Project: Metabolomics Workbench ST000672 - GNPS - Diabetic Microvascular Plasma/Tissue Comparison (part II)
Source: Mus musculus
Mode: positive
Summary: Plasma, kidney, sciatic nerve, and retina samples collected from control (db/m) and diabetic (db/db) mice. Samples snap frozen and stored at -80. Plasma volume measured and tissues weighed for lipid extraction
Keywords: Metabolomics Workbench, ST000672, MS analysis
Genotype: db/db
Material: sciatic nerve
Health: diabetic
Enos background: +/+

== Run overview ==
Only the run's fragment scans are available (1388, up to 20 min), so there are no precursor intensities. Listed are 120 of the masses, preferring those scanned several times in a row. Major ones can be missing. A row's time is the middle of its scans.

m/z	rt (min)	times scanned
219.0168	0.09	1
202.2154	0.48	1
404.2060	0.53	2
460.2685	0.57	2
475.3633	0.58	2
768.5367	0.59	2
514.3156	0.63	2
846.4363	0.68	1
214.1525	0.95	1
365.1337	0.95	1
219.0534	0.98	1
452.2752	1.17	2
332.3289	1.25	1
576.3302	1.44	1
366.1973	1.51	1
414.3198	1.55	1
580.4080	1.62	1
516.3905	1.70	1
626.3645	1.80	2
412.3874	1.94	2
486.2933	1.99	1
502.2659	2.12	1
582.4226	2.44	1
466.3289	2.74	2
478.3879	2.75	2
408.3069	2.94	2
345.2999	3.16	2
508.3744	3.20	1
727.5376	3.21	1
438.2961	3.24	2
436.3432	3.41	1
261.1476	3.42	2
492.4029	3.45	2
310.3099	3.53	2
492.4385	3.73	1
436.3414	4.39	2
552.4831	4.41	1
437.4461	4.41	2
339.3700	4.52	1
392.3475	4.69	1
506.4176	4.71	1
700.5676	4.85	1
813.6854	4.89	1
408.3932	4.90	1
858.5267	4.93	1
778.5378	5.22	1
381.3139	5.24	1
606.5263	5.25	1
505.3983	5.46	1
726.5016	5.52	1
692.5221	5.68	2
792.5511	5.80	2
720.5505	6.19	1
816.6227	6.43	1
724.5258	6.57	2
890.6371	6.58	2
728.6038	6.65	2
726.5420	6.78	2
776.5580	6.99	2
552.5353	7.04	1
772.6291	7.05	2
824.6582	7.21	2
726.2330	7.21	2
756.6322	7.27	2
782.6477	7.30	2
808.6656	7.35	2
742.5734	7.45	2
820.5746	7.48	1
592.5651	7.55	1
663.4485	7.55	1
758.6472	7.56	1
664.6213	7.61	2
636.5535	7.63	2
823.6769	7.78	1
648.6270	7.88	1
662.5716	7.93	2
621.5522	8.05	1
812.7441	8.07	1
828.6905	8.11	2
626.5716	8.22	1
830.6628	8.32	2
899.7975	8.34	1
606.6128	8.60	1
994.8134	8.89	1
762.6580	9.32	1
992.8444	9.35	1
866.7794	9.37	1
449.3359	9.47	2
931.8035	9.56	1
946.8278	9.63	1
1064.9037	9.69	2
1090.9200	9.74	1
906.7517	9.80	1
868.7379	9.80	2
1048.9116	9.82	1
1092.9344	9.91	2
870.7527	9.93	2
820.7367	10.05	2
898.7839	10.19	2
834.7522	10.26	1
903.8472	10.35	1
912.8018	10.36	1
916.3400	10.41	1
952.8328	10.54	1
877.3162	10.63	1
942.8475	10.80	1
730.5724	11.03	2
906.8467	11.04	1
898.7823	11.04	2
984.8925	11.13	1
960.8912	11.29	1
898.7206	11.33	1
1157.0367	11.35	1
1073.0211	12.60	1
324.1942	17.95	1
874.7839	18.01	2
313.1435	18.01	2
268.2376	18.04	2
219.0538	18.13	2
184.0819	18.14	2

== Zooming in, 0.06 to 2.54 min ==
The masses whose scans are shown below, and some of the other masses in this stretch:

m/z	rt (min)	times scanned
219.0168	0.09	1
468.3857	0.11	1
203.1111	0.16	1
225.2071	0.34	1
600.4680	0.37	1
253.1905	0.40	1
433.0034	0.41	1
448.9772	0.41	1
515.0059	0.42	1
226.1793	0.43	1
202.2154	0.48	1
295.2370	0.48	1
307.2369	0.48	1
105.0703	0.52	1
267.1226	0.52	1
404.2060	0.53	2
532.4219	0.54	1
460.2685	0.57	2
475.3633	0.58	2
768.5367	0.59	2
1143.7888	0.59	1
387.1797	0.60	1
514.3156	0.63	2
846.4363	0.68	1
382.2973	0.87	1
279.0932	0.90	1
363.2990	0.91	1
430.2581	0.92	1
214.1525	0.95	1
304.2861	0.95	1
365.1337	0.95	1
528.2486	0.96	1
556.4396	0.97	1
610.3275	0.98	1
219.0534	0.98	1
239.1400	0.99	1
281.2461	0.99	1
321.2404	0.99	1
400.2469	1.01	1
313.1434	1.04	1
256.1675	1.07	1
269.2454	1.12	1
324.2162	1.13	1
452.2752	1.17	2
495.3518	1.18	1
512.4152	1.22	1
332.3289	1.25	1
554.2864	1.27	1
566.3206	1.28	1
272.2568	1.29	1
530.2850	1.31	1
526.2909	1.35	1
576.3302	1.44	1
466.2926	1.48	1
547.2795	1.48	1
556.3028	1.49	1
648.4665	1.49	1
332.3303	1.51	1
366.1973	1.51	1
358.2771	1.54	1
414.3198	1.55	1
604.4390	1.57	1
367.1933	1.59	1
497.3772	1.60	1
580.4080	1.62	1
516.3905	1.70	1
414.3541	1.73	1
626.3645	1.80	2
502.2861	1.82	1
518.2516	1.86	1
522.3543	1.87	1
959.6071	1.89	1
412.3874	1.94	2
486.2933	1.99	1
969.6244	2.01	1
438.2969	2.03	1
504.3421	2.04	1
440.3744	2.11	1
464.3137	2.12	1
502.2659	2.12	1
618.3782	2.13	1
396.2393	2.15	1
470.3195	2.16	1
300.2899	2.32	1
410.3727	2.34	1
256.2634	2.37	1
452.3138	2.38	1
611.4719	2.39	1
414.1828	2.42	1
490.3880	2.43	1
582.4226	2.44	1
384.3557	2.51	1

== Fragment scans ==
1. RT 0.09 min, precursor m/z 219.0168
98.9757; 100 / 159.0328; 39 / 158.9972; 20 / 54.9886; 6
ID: Reads as metal adduct ion.

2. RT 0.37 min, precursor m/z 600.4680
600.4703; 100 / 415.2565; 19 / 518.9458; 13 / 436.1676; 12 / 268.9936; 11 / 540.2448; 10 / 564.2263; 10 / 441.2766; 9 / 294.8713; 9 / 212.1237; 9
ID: [M+NH4]+ of C30H62O10; a weak lead is Polidocanol, CCCCCCCCCCCCOCCOCCOCCOCCOCCOCCOCCOCCOCCO or something close to it.

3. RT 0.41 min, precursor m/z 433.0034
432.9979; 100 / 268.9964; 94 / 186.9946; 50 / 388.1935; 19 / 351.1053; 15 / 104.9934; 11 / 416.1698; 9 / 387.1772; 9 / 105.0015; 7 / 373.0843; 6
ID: Probably not a sample metabolite as such: salt cluster ion, C10H15O10Na6+. This scan alone may not settle the call.

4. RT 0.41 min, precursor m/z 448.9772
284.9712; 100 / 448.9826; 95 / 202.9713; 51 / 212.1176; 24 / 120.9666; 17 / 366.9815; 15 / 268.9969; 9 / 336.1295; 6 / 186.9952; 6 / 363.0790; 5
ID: Reads as inorganic or metal-containing ion.

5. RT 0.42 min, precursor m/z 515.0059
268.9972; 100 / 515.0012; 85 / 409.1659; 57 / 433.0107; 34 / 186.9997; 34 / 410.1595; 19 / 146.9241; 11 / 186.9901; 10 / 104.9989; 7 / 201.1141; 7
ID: Probably not a sample metabolite as such: salt cluster ion, C12H18O12Na7+. This scan alone may not settle the call.

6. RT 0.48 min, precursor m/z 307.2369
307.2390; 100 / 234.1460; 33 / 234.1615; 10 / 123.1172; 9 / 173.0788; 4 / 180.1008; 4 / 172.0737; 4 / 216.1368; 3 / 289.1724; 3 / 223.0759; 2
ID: Composition C18H31N2O2+; not identified further. This scan alone may not settle the call.

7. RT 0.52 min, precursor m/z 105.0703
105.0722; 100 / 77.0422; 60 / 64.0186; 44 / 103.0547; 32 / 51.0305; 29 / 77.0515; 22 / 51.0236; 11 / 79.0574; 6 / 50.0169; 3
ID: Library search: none. Formula: undetermined. Low-mass fragments fit 103.0547 C8H7+, 51.0236 C4H3+.

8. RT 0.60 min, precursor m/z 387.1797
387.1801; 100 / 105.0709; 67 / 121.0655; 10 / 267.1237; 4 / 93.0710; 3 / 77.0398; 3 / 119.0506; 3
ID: Likely formula C22H26O6 ([M+H]+, ion C22H27O6+).
Structure candidates for C22H26O6 [M+H]+, most likely first: Cc1ccc(C2OC3COC(c4ccc(C)cc4)OC3C(C(O)CO)O2)cc1 0.51; Cc1ccc(C2OCC(C3OC(c4ccc(C)cc4)OC3C(O)CO)O2)cc1 0.05; Cc1ccc(C2OCC(C(O)C(O)C3COC(c4ccc(C)cc4)O3)O2)cc1 0.04; something else 0.40
Peak assignments: 387.1801 C22H27O6+ (precursor); 267.1237 C14H19O5+ (loss of C8H8O); 121.0655 C8H9O+; 105.0709 C8H9+

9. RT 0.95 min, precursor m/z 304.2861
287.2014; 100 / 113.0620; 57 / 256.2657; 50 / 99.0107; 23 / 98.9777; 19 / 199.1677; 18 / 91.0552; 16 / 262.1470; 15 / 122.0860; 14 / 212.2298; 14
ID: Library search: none. Formula: undetermined. Low-mass fragments fit 91.0552 C7H7+. Often a marker: 91.0552 (benzyl or tropylium); isomers are possible.

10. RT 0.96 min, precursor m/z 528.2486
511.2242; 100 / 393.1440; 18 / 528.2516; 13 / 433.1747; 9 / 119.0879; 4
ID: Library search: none. Tentative formulas, best first: C31H34N3O5+, score 0.66; C26H39N3NaO5S+, score 0.10. Under C31H34N3O5+: fragment formulas: 511.2242 C31H31N2O5+, 433.1747 C25H25N2O5+, 393.1440 C22H21N2O5+. Neutral losses: NH3 to 511.2242.

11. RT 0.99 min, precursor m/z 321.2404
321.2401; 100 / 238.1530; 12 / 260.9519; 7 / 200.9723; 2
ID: Tentative composition C18H34NaO3+. Another ion of the same compound would help confirm this.

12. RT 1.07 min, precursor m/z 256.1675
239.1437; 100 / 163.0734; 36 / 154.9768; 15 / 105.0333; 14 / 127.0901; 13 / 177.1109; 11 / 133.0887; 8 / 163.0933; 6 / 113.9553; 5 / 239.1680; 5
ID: Tentative composition C17H22NO+. The call may need more than this one scan.
Peak assignments: 239.1437 C17H19O+ (loss of NH3); 105.0333 C7H5O+ (loss of C10H17N)

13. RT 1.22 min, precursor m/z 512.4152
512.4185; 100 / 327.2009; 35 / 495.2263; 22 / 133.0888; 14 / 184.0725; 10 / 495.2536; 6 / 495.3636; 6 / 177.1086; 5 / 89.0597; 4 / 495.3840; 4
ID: Tentative composition C26H58NO8+. This scan alone may not settle the call.
Peak assignments: 512.4185 C26H58NO8+ (precursor); 327.2009 C14H31O8+ (loss of C12H27N); 89.0597 C4H9O2+

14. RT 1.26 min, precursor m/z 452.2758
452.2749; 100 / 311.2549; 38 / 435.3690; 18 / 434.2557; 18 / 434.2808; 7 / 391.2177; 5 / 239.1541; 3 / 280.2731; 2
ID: Composition C21H43NO7P+; not identified further. This scan alone may not settle the call.

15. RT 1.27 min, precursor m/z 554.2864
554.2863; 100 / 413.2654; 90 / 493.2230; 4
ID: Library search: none. Tentative formulas, best first: C25H45N3NaO7S+, score 0.10.

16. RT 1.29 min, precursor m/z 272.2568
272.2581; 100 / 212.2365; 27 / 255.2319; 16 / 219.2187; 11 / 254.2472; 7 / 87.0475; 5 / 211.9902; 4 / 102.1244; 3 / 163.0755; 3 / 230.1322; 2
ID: Tentative composition C16H34NO2+.
Peak assignments: 272.2581 C16H34NO2+ (precursor); 255.2319 C16H31O2+ (loss of NH3); 254.2472 C16H32NO+ (loss of H2O); 212.2365 C14H30N+ (loss of C2H4O2)

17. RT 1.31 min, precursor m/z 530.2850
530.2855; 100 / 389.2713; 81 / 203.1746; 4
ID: Composition C26H45NO8P+; not identified further. Class: Glycerophospholipids.
Peak assignments: 530.2855 C26H45NO8P+ (precursor); 389.2713 C24H37O4+ (loss of C2H8NO4P)

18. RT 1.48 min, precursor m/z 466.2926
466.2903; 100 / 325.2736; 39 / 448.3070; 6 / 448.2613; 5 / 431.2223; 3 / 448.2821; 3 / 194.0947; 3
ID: Fragments are those of a lysophosphatidylethanolamine. Mass fits LPE 17:1, C22H44NO7P, as [M+H]+.
Peak assignments: 466.2903 C22H45NO7P+ (precursor); 448.2821 C22H43NO6P+ (loss of H2O); 325.2736 C20H37O3+ (loss of C2H8NO4P); 194.0947 C7H17NO3P+

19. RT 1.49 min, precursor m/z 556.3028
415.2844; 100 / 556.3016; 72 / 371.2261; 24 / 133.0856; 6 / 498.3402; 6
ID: Tentative composition C28H47NO8P+.
Peak assignments: 556.3016 C28H47NO8P+ (precursor); 415.2844 C26H39O4+ (loss of C2H8NO4P); 371.2261 C26H29NO+•

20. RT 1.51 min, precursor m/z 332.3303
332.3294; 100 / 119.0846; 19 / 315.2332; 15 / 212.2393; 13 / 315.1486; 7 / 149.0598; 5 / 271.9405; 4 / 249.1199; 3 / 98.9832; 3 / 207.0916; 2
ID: Composition C23H42N+; not identified further. This scan alone may not settle the call.

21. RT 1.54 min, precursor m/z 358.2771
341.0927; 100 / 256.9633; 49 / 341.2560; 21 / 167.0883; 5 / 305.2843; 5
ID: Tentative composition C20H40NO2S+. Some main peaks are unassigned, so the spectrum may be mixed.

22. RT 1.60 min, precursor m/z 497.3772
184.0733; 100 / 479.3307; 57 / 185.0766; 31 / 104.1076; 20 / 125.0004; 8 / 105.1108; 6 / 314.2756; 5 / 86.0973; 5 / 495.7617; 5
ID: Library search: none. Formula: undetermined. Low-mass fragments fit 104.1076 C5H14NO+, 86.0973 C5H12N+. Often a marker: 104.1076 (choline); isomers are possible.

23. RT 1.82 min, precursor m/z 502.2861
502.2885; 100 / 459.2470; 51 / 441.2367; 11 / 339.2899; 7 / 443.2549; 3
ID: LPE 18:1, C23H46NO7P, [M+Na]+ (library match). (lysophosphatidylethanolamine).
Peak assignments: 502.2885 C23H46NNaO7P+ (precursor); 459.2470 C21H41NaO7P+ (loss of C2H5N); 441.2367 C21H39NaO6P+ (loss of C2H7NO); 339.2899 C21H39O3+ (loss of C2H7NNaO4P)

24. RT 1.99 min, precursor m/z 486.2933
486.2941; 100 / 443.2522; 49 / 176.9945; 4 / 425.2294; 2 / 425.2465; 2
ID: Probably LPE O-18:2, C23H46NO6P, as [M+Na]+.
Peak assignments: 486.2941 C23H46NNaO6P+ (precursor); 443.2522 C21H41NaO6P+ (loss of C2H5N)

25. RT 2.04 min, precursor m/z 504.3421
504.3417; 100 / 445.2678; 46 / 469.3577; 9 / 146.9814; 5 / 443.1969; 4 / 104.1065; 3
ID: Likely formula C24H52NO6P ([M+Na]+, ion C24H52NNaO6P+). Class: Glycerophospholipids.
Peak assignments: 504.3417 C24H52NNaO6P+ (precursor); 445.2678 C21H43NaO6P+ (loss of C3H9N); 146.9814 C2H5NaO4P+; 104.1065 C5H14NO+

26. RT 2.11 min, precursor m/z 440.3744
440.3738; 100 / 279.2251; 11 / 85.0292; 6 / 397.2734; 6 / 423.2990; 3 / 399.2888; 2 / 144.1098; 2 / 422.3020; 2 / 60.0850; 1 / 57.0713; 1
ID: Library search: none. Formula: undetermined. Low-mass fragments fit 85.0292 C4H5O2+.

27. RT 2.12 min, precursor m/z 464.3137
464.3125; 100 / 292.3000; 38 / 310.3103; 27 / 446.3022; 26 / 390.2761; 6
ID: [M+H]+ of LPE O-18:2, C23H46NO6P.
Peak assignments: 464.3125 C23H47NO6P+ (precursor); 446.3022 C23H45NO5P+ (loss of H2O); 390.2761 C20H41NO4P+ (loss of C3H6O2); 310.3103 C20H40NO+ (loss of C3H7O5P); 292.3000 C20H38N+ (loss of C3H9O6P)

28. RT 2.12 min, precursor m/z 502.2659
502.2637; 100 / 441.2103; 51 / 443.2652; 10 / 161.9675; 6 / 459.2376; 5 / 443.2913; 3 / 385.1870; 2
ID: Comes out with scan 27, and together they fit one molecule, C23H46NO6P, as [M+H]+ there and [M+K]+ here. Going by this scan only: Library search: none. Tentative formulas, best first: C24H40NO10+, score 0.10.

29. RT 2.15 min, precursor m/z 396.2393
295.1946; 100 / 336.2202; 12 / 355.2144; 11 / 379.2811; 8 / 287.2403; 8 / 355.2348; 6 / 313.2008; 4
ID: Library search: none. Tentative formulas, best first: C18H38NO6S+, score 0.08. Neutral losses: C2H4O2 to 336.2202.

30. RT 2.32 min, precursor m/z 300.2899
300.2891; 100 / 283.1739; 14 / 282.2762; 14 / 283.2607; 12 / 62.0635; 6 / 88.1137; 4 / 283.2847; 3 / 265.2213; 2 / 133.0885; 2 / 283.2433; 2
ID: Composition C18H38NO2+; not identified further. This scan alone may not settle the call.

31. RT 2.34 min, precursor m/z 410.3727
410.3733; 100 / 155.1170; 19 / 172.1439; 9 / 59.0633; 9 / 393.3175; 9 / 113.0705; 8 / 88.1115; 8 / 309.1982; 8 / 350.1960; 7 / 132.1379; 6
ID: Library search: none. Formula: undetermined. Low-mass fragments fit 172.1439 C8H18N3O+, 132.1379 C7H18NO+, 113.0705 C5H9N2O+, 88.1115 C5H14N+.

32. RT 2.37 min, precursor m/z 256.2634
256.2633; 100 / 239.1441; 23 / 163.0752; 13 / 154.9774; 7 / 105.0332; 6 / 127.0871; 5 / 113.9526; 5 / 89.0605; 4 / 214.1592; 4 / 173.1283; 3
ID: Tentative composition C16H34NO+.

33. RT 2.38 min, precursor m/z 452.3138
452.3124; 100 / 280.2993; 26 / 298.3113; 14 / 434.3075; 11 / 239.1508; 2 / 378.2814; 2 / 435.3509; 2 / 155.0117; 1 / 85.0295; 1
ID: [M+H]+ of LPE O-17:1, C22H46NO6P.
Peak assignments: 452.3124 C22H47NO6P+ (precursor); 298.3113 C19H40NO+ (loss of C3H7O5P); 280.2993 C19H38N+ (loss of C3H9O6P); 85.0295 C4H5O2+

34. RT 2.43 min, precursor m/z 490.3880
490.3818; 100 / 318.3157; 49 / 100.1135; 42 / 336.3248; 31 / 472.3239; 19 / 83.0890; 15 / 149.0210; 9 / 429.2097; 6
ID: Composition C30H52NO4+; not identified further. This scan alone may not settle the call.

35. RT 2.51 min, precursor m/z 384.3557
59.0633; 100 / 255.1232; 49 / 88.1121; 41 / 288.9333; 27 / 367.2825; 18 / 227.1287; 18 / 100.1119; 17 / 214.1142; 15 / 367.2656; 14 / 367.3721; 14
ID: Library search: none. Formula: undetermined. Low-mass fragments fit 100.1119 C6H14N+, 88.1121 C5H14N+.

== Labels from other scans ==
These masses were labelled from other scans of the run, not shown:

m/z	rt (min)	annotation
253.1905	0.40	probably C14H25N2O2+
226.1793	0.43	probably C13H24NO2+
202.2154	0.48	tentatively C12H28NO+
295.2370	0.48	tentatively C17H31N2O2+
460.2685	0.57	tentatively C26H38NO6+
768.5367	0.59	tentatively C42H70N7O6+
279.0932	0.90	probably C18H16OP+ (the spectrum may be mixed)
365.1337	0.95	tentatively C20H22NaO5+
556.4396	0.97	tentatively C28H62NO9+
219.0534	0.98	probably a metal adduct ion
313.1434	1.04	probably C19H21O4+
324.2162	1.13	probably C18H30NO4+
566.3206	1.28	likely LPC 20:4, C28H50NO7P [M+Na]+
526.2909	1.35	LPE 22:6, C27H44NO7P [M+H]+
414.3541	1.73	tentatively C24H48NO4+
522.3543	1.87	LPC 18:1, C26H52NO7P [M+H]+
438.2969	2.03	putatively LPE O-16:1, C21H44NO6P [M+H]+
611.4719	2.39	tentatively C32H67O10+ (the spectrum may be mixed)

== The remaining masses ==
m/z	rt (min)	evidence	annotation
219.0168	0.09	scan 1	probably a metal adduct ion
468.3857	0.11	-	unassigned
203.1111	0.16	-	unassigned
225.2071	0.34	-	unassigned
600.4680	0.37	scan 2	tentatively Polidocanol or an isomer, C30H62O10 [M+NH4]+, usually a lab contaminant
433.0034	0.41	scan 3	probably a salt cluster ion
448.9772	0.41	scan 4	probably an inorganic or metal-containing ion
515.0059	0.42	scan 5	probably a salt cluster ion
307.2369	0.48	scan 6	probably C18H31N2O2+
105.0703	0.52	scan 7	unassigned
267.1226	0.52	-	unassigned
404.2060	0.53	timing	probably [M+NH4]+ of the molecule that gives 387.1797 (C22H26O6)
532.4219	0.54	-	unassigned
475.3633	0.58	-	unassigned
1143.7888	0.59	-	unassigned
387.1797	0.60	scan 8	probably C22H26O6 [M+H]+
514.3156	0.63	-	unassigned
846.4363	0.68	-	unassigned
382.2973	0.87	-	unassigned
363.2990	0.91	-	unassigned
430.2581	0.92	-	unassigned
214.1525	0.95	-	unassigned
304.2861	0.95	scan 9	unassigned
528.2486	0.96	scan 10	unassigned
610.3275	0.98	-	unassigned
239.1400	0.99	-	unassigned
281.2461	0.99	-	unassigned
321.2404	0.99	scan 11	tentatively C18H34NaO3+
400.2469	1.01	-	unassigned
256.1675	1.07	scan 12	tentatively C17H22NO+
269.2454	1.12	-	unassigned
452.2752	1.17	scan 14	probably C21H43NO7P+
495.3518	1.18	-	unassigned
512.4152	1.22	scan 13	tentatively C26H58NO8+
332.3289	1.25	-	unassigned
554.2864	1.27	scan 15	unassigned
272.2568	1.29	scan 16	tentatively C16H34NO2+
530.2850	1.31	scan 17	C26H45NO8P+
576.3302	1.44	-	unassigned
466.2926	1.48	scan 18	LPE 17:1, C22H44NO7P [M+H]+
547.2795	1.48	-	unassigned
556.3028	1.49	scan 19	tentatively C28H47NO8P+
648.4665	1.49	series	likely an ethoxylated polymer, in a series with steps of C2H4O
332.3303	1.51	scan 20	probably C23H42N+
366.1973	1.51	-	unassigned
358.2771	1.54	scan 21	tentatively C20H40NO2S+ (the spectrum may be mixed)
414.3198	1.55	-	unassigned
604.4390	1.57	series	likely an ethoxylated polymer, in a series with steps of C2H4O
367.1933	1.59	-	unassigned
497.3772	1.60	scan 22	unassigned
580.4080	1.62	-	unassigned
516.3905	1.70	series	likely an ethoxylated polymer, in a series with steps of C2H4O
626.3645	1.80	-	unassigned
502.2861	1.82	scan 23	putatively LPE 18:1, C23H46NO7P [M+Na]+
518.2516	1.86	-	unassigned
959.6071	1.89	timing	probably [2M+H]+ of the molecule that gives 502.2861 (putatively LPE 18:1)
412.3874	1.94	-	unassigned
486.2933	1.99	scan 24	likely LPE O-18:2, C23H46NO6P [M+Na]+
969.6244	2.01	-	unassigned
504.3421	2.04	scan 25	probably C24H52NO6P [M+Na]+
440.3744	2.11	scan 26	unassigned
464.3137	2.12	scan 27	LPE O-18:2, C23H46NO6P [M+H]+
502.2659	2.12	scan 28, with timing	probably [M+K]+ of the molecule that gives 464.3137 (LPE O-18:2)
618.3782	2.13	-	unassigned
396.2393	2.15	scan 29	unassigned
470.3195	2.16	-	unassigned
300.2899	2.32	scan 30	probably C18H38NO2+
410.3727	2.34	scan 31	unassigned
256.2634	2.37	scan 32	tentatively C16H34NO+
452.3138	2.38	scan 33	LPE O-17:1, C22H46NO6P [M+H]+
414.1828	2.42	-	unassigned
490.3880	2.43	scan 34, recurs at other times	probably C30H52NO4+ (perhaps background, or a peak's tail)
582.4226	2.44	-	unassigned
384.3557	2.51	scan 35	unassigned

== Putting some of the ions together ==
- At 0.60 min, 2 masses probably come from one molecule, C22H26O6: 387.1797 [M+H]+ and 404.2060 [M+NH4]+.
- At 1.82 min, 2 masses probably come from one molecule, putatively LPE 18:1 (C23H46NO7P): 502.2861 [M+Na]+ and 959.6071 [2M+H]+.
- At 2.12 min, 2 masses probably come from one molecule, LPE O-18:2 (C23H46NO6P): 464.3137 [M+H]+ and 502.2659 [M+K]+.